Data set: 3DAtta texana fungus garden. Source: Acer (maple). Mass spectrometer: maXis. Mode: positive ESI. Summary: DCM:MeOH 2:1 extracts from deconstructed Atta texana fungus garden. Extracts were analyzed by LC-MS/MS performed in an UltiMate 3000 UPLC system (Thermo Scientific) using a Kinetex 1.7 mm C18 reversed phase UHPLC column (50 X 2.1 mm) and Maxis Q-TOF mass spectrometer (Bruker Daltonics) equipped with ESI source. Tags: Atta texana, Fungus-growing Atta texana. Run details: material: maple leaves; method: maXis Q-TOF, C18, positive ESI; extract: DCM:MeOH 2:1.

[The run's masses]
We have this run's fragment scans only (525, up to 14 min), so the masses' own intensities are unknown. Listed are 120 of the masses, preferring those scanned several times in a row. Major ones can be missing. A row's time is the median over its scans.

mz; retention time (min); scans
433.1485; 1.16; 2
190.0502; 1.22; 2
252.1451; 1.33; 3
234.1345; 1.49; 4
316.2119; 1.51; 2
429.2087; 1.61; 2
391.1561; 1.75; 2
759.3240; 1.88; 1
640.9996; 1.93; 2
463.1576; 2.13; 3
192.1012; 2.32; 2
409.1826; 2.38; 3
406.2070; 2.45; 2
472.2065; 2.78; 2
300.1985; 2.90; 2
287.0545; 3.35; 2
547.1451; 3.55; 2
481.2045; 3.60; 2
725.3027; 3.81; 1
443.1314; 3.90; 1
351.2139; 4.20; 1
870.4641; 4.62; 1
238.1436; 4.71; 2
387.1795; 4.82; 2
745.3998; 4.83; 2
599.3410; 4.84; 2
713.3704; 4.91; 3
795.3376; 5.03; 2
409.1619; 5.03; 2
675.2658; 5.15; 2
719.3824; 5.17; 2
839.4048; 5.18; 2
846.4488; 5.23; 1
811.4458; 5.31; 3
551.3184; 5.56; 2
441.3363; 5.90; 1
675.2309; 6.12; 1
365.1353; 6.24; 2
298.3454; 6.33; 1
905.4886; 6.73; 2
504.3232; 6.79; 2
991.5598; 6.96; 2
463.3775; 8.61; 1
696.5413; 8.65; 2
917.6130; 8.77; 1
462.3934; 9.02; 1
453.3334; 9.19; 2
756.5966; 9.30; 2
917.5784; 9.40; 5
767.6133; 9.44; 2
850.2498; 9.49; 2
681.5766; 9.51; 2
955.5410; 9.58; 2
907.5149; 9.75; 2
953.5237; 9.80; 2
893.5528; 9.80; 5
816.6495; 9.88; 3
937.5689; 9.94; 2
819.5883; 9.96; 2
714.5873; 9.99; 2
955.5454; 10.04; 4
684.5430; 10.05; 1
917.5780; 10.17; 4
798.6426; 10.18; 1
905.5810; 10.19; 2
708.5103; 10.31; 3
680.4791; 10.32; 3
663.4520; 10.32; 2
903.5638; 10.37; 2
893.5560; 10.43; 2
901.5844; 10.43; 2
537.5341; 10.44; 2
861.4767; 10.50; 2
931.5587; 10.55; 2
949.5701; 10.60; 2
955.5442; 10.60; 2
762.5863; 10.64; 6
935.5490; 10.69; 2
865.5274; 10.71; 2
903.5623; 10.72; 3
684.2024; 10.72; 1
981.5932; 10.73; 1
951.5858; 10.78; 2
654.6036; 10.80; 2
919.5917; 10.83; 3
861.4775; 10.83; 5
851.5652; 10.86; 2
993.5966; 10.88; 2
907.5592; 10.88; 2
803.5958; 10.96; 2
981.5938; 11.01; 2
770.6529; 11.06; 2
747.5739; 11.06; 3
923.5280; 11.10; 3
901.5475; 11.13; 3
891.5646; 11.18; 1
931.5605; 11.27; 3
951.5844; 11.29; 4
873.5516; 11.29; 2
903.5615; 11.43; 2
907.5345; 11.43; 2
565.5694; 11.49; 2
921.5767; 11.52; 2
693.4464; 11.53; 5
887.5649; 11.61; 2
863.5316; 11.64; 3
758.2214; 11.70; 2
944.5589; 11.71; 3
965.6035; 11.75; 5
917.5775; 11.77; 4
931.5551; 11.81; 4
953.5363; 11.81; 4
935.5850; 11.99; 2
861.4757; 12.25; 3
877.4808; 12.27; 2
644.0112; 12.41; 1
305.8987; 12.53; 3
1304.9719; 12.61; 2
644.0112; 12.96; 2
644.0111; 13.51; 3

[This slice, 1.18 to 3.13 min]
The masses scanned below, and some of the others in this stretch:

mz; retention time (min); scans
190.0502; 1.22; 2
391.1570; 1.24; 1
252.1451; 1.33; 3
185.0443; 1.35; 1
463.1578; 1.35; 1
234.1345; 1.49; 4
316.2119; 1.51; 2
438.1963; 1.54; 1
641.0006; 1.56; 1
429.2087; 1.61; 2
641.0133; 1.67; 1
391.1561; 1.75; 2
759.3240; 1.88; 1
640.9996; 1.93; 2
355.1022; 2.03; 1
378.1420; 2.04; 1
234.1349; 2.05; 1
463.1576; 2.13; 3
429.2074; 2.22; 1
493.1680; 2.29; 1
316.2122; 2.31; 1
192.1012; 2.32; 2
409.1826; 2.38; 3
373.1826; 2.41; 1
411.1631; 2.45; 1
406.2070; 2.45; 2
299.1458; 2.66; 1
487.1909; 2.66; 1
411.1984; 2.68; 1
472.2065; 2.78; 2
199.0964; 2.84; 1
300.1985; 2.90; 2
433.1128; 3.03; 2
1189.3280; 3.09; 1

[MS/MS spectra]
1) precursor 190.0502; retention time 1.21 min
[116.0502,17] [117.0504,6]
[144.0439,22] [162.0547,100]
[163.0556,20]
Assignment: Ion formula probably C10H8NO3+. The call may need more than this one scan.
Structure candidates for C10H7NO3 [M+H]+, most likely first: Kynurenic acid, O=C(O)c1cc(=O)c2ccccc2[nH]1: 0.19; 8-hydroxy-2-quinolinecarboxylic acid, O=C(O)c1ccc2cccc(O)c2n1: 0.06; other: 0.75
Peak formulas, by exact mass: m/z 116.0502 C8H6N+ loss of C2H2O3; m/z 144.0439 C9H6NO+ loss of CH2O2; m/z 162.0547 C9H8NO2+ loss of CO

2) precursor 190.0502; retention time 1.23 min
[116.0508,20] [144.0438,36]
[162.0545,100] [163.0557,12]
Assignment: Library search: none. Ranked ion formulas (unconfirmed): C10H8NO3+, score 0.96. If right, neutral C10H7NO3, [M+H]+. Assuming C10H8NO3+: assigned product ions: 162.0545 C9H8NO2+, 144.0438 C9H6NO+. Precursor loses CO to 162.0545, CH2O2 to 144.0438, C2H2O3 to 116.0508.

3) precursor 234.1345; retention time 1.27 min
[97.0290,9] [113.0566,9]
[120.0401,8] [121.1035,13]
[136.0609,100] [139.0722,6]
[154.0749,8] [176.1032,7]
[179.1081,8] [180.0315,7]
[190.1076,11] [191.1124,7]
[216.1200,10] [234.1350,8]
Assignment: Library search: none. Ranked ion formulas (unconfirmed): C10H20NO5+, score 0.48.

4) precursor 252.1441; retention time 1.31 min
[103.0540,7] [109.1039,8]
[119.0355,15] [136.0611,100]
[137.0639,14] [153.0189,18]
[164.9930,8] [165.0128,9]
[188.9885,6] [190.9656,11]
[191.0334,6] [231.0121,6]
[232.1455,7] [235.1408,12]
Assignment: Ion formula probably C11H18N5O2+. A better scan would help confirm this.
Peak formulas, by exact mass: m/z 103.0540 C8H7+ loss of C3H11N5O2; m/z 119.0355 C5H3N4+ loss of C6H15NO2; m/z 136.0611 C5H6N5+ loss of C6H12O2

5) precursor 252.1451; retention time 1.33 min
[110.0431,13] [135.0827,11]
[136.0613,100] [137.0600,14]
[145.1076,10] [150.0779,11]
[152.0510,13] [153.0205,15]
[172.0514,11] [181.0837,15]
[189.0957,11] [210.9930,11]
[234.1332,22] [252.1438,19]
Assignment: Ion formula probably C11H18N5O2+.
Peak formulas, by exact mass: m/z 136.0613 C5H6N5+ loss of C6H12O2; m/z 137.0600 C8H9O2+ loss of C3H9N5; m/z 145.1076 C5H13N4O+ loss of C6H5NO; m/z 150.0779 C6H8N5+ loss of C5H10O2; m/z 181.0837 C8H11N3O2+•; m/z 234.1332 C11H16N5O+ loss of H2O; m/z 252.1438 C11H18N5O2+ (precursor)

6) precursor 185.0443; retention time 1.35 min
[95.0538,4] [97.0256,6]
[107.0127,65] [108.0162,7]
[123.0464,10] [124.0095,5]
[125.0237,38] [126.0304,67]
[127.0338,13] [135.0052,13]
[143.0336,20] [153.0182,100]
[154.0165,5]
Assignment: Tentatively Methylgallate, COC(=O)c1cc(O)c(O)c(O)c1 (C8H8O5, [M+H]+). Likely class: Benzene and substituted derivatives.
Structure candidates for C8H8O5 [M+H]+, most likely first: Methylgallate, COC(=O)c1cc(O)c(O)c(O)c1: 0.64; other: 0.36
Peak formulas, by exact mass: m/z 125.0237 C6H5O3+ loss of C2H4O2; m/z 126.0304 C6H6O3+•; m/z 143.0336 C6H7O4+ loss of C2H2O; m/z 153.0182 C7H5O4+ loss of CH4O

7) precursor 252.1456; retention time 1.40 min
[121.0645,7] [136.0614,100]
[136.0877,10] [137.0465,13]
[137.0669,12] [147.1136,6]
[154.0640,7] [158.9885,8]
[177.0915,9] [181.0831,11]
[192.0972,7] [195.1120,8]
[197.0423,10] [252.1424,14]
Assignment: Likely formula C11H17N5O2 ([M+H]+, ion C11H18N5O2+). Likely class: Imidazopyrimidines. A better scan would help confirm this.
Peak formulas, by exact mass: m/z 121.0645 C8H9O+ loss of C3H9N5O; m/z 136.0614 C5H6N5+ loss of C6H12O2; m/z 137.0465 C5H5N4O+ loss of C6H13NO; m/z 147.1136 C6H15N2O2+ loss of C5H3N3; m/z 195.1120 C10H15N2O2+ loss of CH3N3; m/z 252.1424 C11H18N5O2+ (precursor)

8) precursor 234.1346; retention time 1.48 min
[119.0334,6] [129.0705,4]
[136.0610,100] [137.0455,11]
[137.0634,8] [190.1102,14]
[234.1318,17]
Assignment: Ion formula probably C11H16N5O+. This ion alone may not settle the call.
Peak formulas, by exact mass: m/z 136.0610 C5H6N5+ loss of C6H10O; m/z 137.0455 C5H5N4O+ loss of C6H11N; m/z 234.1318 C11H16N5O+ (precursor)

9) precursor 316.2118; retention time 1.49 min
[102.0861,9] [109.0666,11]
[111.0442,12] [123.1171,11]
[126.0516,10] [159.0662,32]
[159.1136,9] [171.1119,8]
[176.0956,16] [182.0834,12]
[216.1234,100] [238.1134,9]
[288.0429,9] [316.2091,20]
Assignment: Likely formula C16H29NO5 ([M+H]+, ion C16H30NO5+).
Structure candidates for C16H29NO5 [M+H]+, most likely first: COC(=O)CCC(=O)OCCN1C(C)(C)CC(O)CC1(C)C: 0.38; C=C(CC(=O)OC)OOCCN1C(C)(C)CC(O)CC1(C)C: 0.16; other: 0.46
Peak formulas, by exact mass: m/z 111.0442 C6H7O2+; m/z 123.1171 C9H15+ loss of C7H15NO5; m/z 216.1234 C10H18NO4+ loss of C6H12O; m/z 316.2091 C16H30NO5+ (precursor)

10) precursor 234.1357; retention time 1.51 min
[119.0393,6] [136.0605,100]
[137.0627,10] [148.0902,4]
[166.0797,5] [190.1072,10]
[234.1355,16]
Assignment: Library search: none. No confident formula.

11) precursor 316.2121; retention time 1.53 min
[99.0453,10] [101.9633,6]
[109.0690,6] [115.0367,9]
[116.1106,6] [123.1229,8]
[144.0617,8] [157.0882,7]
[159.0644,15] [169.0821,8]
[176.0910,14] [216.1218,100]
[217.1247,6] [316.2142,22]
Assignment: Ion formula probably C16H30NO5+.
Structure candidates for C16H29NO5 [M+H]+, most likely first: COC(=O)CCC(=O)OCCN1C(C)(C)CC(O)CC1(C)C: 0.19; C=C(CC(=O)OC)OOCCN1C(C)(C)CC(O)CC1(C)C: 0.11; COC(=O)CCC(=O)OCCN1C(C)(C)CCC(O)C1(C)C: 0.04; other: 0.66
Peak formulas, by exact mass: m/z 159.0644 C7H11O4+ loss of C9H19NO; m/z 176.0910 C7H14NO4+ loss of C9H16O; m/z 216.1218 C10H18NO4+ loss of C6H12O; m/z 316.2142 C16H30NO5+ (precursor)

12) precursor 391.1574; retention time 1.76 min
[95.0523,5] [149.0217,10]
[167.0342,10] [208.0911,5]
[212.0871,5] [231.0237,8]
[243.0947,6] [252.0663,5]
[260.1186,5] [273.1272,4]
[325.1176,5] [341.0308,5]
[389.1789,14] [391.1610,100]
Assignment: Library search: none. No confident formula.

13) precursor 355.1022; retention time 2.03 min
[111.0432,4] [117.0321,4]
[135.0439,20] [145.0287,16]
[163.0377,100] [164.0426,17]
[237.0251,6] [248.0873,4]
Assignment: Ion formula C16H19O9+; adduct and structure open. Likely class: Cinnamic acids and derivatives.
Peak formulas, by exact mass: m/z 111.0432 C6H7O2+; m/z 135.0439 C8H7O2+; m/z 145.0287 C9H5O2+; m/z 163.0377 C9H7O3+ loss of C7H12O6; m/z 237.0251 C7H9O9+ loss of C9H10

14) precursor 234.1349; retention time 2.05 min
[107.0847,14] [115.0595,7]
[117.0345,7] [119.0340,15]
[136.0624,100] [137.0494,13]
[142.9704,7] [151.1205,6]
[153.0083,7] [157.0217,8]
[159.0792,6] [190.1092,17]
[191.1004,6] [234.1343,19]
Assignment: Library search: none. No confident formula.

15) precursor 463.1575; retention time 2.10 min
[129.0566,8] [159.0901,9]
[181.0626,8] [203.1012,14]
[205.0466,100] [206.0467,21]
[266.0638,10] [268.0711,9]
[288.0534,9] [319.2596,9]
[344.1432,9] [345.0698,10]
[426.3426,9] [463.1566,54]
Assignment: Ion formula probably C21H28NaO10+. A better scan would help confirm this.
Structure candidates for C21H28O10 [M+Na]+, most likely first: COc1cc(C(O)C(CO)Oc2c(OC)cc(C(O)C(O)CO)cc2OC)ccc1O: 0.21; other: 0.79
Peak formulas, by exact mass: m/z 181.0626 C11H10NaO+; m/z 205.0466 C9H10NaO4+; m/z 463.1566 C21H28NaO10+ (precursor)

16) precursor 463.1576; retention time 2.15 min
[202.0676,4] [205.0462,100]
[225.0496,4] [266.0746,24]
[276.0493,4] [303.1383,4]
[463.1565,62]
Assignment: Likely formula C21H28O10 ([M+Na]+, ion C21H28NaO10+). A better scan would help confirm this.
Structure candidates for C21H28O10 [M+Na]+, most likely first: COc1cc(C(O)C(CO)Oc2c(OC)cc(C(O)C(O)CO)cc2OC)ccc1O: 0.28; other: 0.72
Peak formulas, by exact mass: m/z 205.0462 C9H10NaO4+; m/z 266.0746 C11H15NaO6+•; m/z 463.1565 C21H28NaO10+ (precursor)

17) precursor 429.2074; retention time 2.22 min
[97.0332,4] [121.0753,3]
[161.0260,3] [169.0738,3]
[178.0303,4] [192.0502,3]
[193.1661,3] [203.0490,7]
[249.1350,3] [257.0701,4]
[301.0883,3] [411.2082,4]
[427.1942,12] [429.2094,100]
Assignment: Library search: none. No confident formula. Low-mass fragments fit 121.0753 C7H9N2+.

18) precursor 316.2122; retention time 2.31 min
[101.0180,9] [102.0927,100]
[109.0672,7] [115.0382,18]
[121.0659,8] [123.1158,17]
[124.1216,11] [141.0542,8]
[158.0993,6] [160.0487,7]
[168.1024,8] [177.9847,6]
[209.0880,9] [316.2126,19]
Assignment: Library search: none. No confident formula. Low-mass fragments fit 168.1024 C9H14NO2+, 123.1158 C9H15+, 115.0382 C5H7O3+.

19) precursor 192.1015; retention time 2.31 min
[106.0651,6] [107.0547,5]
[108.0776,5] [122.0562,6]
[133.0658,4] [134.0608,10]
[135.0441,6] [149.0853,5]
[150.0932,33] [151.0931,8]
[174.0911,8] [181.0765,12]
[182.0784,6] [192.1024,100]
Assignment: Ion formula C11H14NO2+; adduct and structure open.

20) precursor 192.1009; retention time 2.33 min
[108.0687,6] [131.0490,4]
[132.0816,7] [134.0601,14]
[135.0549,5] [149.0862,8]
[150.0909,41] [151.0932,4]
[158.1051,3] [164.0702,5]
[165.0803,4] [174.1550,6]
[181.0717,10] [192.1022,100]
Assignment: Ion formula probably C11H14NO2+.
Peak formulas, by exact mass: m/z 131.0490 C9H7O+ loss of C2H7NO; m/z 132.0816 C9H10N+ loss of C2H4O2; m/z 134.0601 C8H8NO+ loss of C3H6O; m/z 150.0909 C9H12NO+ loss of C2H2O; m/z 164.0702 C9H10NO2+ loss of C2H4; m/z 192.1022 C11H14NO2+ (precursor)

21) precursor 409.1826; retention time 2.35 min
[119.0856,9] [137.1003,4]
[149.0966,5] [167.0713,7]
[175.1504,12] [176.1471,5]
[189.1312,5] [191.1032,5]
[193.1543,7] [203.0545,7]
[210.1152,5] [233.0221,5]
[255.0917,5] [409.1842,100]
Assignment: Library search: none. No confident formula. Low-mass fragments fit 149.0966 C10H13O+, 119.0856 C9H11+.

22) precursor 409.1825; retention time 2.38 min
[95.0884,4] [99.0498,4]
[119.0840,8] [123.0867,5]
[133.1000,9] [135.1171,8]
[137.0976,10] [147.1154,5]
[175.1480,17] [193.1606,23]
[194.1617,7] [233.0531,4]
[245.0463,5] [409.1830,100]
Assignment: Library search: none. No confident formula. Low-mass fragments fit 135.1171 C10H15+.

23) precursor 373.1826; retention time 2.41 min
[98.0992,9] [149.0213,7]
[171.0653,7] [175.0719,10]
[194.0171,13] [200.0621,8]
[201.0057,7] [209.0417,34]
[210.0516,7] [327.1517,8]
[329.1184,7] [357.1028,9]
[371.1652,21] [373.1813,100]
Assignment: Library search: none. No confident formula.

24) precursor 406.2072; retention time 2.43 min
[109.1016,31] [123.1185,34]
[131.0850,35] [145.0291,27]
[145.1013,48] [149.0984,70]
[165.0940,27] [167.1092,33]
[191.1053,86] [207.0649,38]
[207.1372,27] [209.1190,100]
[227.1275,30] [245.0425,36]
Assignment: Ion formula C18H32NO9+; adduct and structure open.
Peak formulas, by exact mass: m/z 109.1016 C8H13+; m/z 131.0850 C10H11+; m/z 145.0291 C9H5O2+; m/z 145.1013 C11H13+; m/z 191.1053 C12H15O2+; m/z 207.0649 C11H11O4+; m/z 207.1372 C13H19O2+ loss of C5H13NO7; m/z 209.1190 C15H15N+•; m/z 227.1275 C12H19O4+ loss of C6H13NO5

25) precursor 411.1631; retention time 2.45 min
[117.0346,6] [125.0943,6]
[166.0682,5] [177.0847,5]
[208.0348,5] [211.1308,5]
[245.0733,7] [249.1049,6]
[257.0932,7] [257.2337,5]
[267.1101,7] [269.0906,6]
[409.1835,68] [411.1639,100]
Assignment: Ion formula C18H28NaO9+; adduct and structure open. This ion alone may not settle the call.

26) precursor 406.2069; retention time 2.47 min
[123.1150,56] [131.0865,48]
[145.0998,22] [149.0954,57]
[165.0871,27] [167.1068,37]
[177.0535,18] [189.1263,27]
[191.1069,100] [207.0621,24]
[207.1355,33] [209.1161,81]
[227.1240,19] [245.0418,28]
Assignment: Ion formula C18H32NO9+; adduct and structure open. A better scan would help confirm this.

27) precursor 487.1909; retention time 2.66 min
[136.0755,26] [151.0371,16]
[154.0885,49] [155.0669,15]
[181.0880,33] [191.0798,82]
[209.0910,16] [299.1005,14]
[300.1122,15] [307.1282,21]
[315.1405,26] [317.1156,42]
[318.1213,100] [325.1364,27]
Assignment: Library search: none. No confident formula. Precursor loses C6H10O5 to 325.1364, C6H12O6 to 307.1282.

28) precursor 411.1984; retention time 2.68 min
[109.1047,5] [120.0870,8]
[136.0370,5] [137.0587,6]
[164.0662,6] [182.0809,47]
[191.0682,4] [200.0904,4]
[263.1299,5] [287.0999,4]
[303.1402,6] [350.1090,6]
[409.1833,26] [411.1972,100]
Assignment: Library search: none. No confident formula.

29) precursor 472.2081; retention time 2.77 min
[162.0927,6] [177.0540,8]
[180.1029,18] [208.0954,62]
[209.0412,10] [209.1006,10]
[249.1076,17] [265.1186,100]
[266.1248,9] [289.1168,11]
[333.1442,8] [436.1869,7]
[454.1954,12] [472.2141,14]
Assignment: Ion formula C24H30N3O7+; adduct and structure open.
Peak formulas, by exact mass: m/z 177.0540 C10H9O3+; m/z 208.0954 C11H14NO3+; m/z 209.0412 C5H9N2O7+; m/z 249.1076 C9H17N2O6+; m/z 265.1186 C13H17N2O4+; m/z 289.1168 C15H17N2O4+ loss of C9H13NO3; m/z 333.1442 C17H21N2O5+ loss of C7H9NO2; m/z 436.1869 C24H26N3O5+ loss of 2 H2O; m/z 454.1954 C24H28N3O6+ loss of H2O

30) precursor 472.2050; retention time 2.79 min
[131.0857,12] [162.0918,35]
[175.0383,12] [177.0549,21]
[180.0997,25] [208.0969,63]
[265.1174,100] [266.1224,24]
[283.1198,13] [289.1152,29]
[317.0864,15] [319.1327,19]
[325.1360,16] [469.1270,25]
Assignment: Ion formula C24H30N3O7+; adduct and structure open. A better scan would help confirm this.
Peak formulas, by exact mass: m/z 131.0857 C10H11+; m/z 162.0918 C10H12NO+; m/z 175.0383 C10H7O3+; m/z 177.0549 C10H9O3+; m/z 208.0969 C11H14NO3+; m/z 265.1174 C13H17N2O4+; m/z 283.1198 C17H17NO3+•; m/z 289.1152 C12H19NO7+•; m/z 319.1327 C21H19O3+ loss of C3H11N3O4

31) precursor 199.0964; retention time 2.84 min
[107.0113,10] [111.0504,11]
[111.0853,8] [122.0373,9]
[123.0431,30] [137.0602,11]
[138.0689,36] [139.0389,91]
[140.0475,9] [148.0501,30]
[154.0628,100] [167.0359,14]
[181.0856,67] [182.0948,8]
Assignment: [M+H]+ of C10H14O4, probably 3,4,5-Trimethoxybenzyl alcohol, COc1cc(CO)cc(OC)c1OC.
Structure candidates for C10H14O4 [M+H]+, most likely first: 3,4,5-Trimethoxybenzyl alcohol, COc1cc(CO)cc(OC)c1OC: 0.71; other: 0.29
Peak formulas, by exact mass: m/z 123.0431 C7H7O2+ loss of C3H8O2; m/z 137.0602 C8H9O2+ loss of C2H6O2; m/z 139.0389 C7H7O3+ loss of C3H8O; m/z 154.0628 C8H10O3+•; m/z 181.0856 C10H13O3+ loss of H2O

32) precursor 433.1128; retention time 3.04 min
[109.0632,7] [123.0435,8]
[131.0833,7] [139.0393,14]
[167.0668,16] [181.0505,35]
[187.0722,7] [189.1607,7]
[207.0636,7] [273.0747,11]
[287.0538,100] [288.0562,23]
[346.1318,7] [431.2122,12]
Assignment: Ion formula C21H21O10+; adduct and structure open. Likely class: Flavonoids.
Peak formulas, by exact mass: m/z 123.0435 C7H7O2+; m/z 139.0393 C7H7O3+; m/z 207.0636 C11H11O4+; m/z 273.0747 C15H13O5+ loss of C6H8O5; m/z 287.0538 C15H11O6+ loss of C6H10O4

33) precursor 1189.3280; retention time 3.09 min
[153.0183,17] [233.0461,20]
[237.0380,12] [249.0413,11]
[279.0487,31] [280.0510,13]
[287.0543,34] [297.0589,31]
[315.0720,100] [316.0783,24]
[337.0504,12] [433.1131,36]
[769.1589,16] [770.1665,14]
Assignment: Ion formula C54H61O30+; adduct and structure open. A better scan would help confirm this.
Peak formulas, by exact mass: m/z 153.0183 C7H5O4+; m/z 237.0380 C11H9O6+; m/z 279.0487 C13H11O7+; m/z 287.0543 C15H11O6+; m/z 297.0589 C13H13O8+; m/z 315.0720 C13H15O9+; m/z 433.1131 C21H21O10+; m/z 769.1589 C36H33O19+; m/z 770.1665 C36H34O19+•

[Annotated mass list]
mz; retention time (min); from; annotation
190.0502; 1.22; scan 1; tentatively C10H8NO3+
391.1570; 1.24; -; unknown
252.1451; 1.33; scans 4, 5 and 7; probably C11H17N5O2 [M+H]+
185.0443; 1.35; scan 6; tentatively Methylgallate, C8H8O5 [M+H]+
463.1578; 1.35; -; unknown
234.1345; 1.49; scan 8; tentatively C11H16N5O+
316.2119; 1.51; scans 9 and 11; probably C16H29NO5 [M+H]+
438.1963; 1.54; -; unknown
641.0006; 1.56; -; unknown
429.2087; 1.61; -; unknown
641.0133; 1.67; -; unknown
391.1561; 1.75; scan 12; unknown
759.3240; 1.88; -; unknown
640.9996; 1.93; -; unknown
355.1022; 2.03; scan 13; C16H19O9+
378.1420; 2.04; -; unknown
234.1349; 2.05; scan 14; unknown
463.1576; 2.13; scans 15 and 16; probably C21H28O10 [M+Na]+
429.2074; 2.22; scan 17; unknown
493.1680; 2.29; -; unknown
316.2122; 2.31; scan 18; unknown
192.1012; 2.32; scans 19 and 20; probably C11H14NO2+
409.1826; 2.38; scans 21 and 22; unknown
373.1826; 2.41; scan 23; unknown
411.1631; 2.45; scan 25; probably C18H28NaO9+
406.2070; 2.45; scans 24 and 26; C18H32NO9+
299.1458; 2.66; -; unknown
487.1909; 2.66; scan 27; unknown
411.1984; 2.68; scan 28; unknown
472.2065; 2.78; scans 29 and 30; C24H30N3O7+
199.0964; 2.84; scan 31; likely 3,4,5-Trimethoxybenzyl alcohol, C10H14O4 [M+H]+
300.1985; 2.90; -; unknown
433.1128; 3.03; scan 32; C21H21O10+
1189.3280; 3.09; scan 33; probably C54H61O30+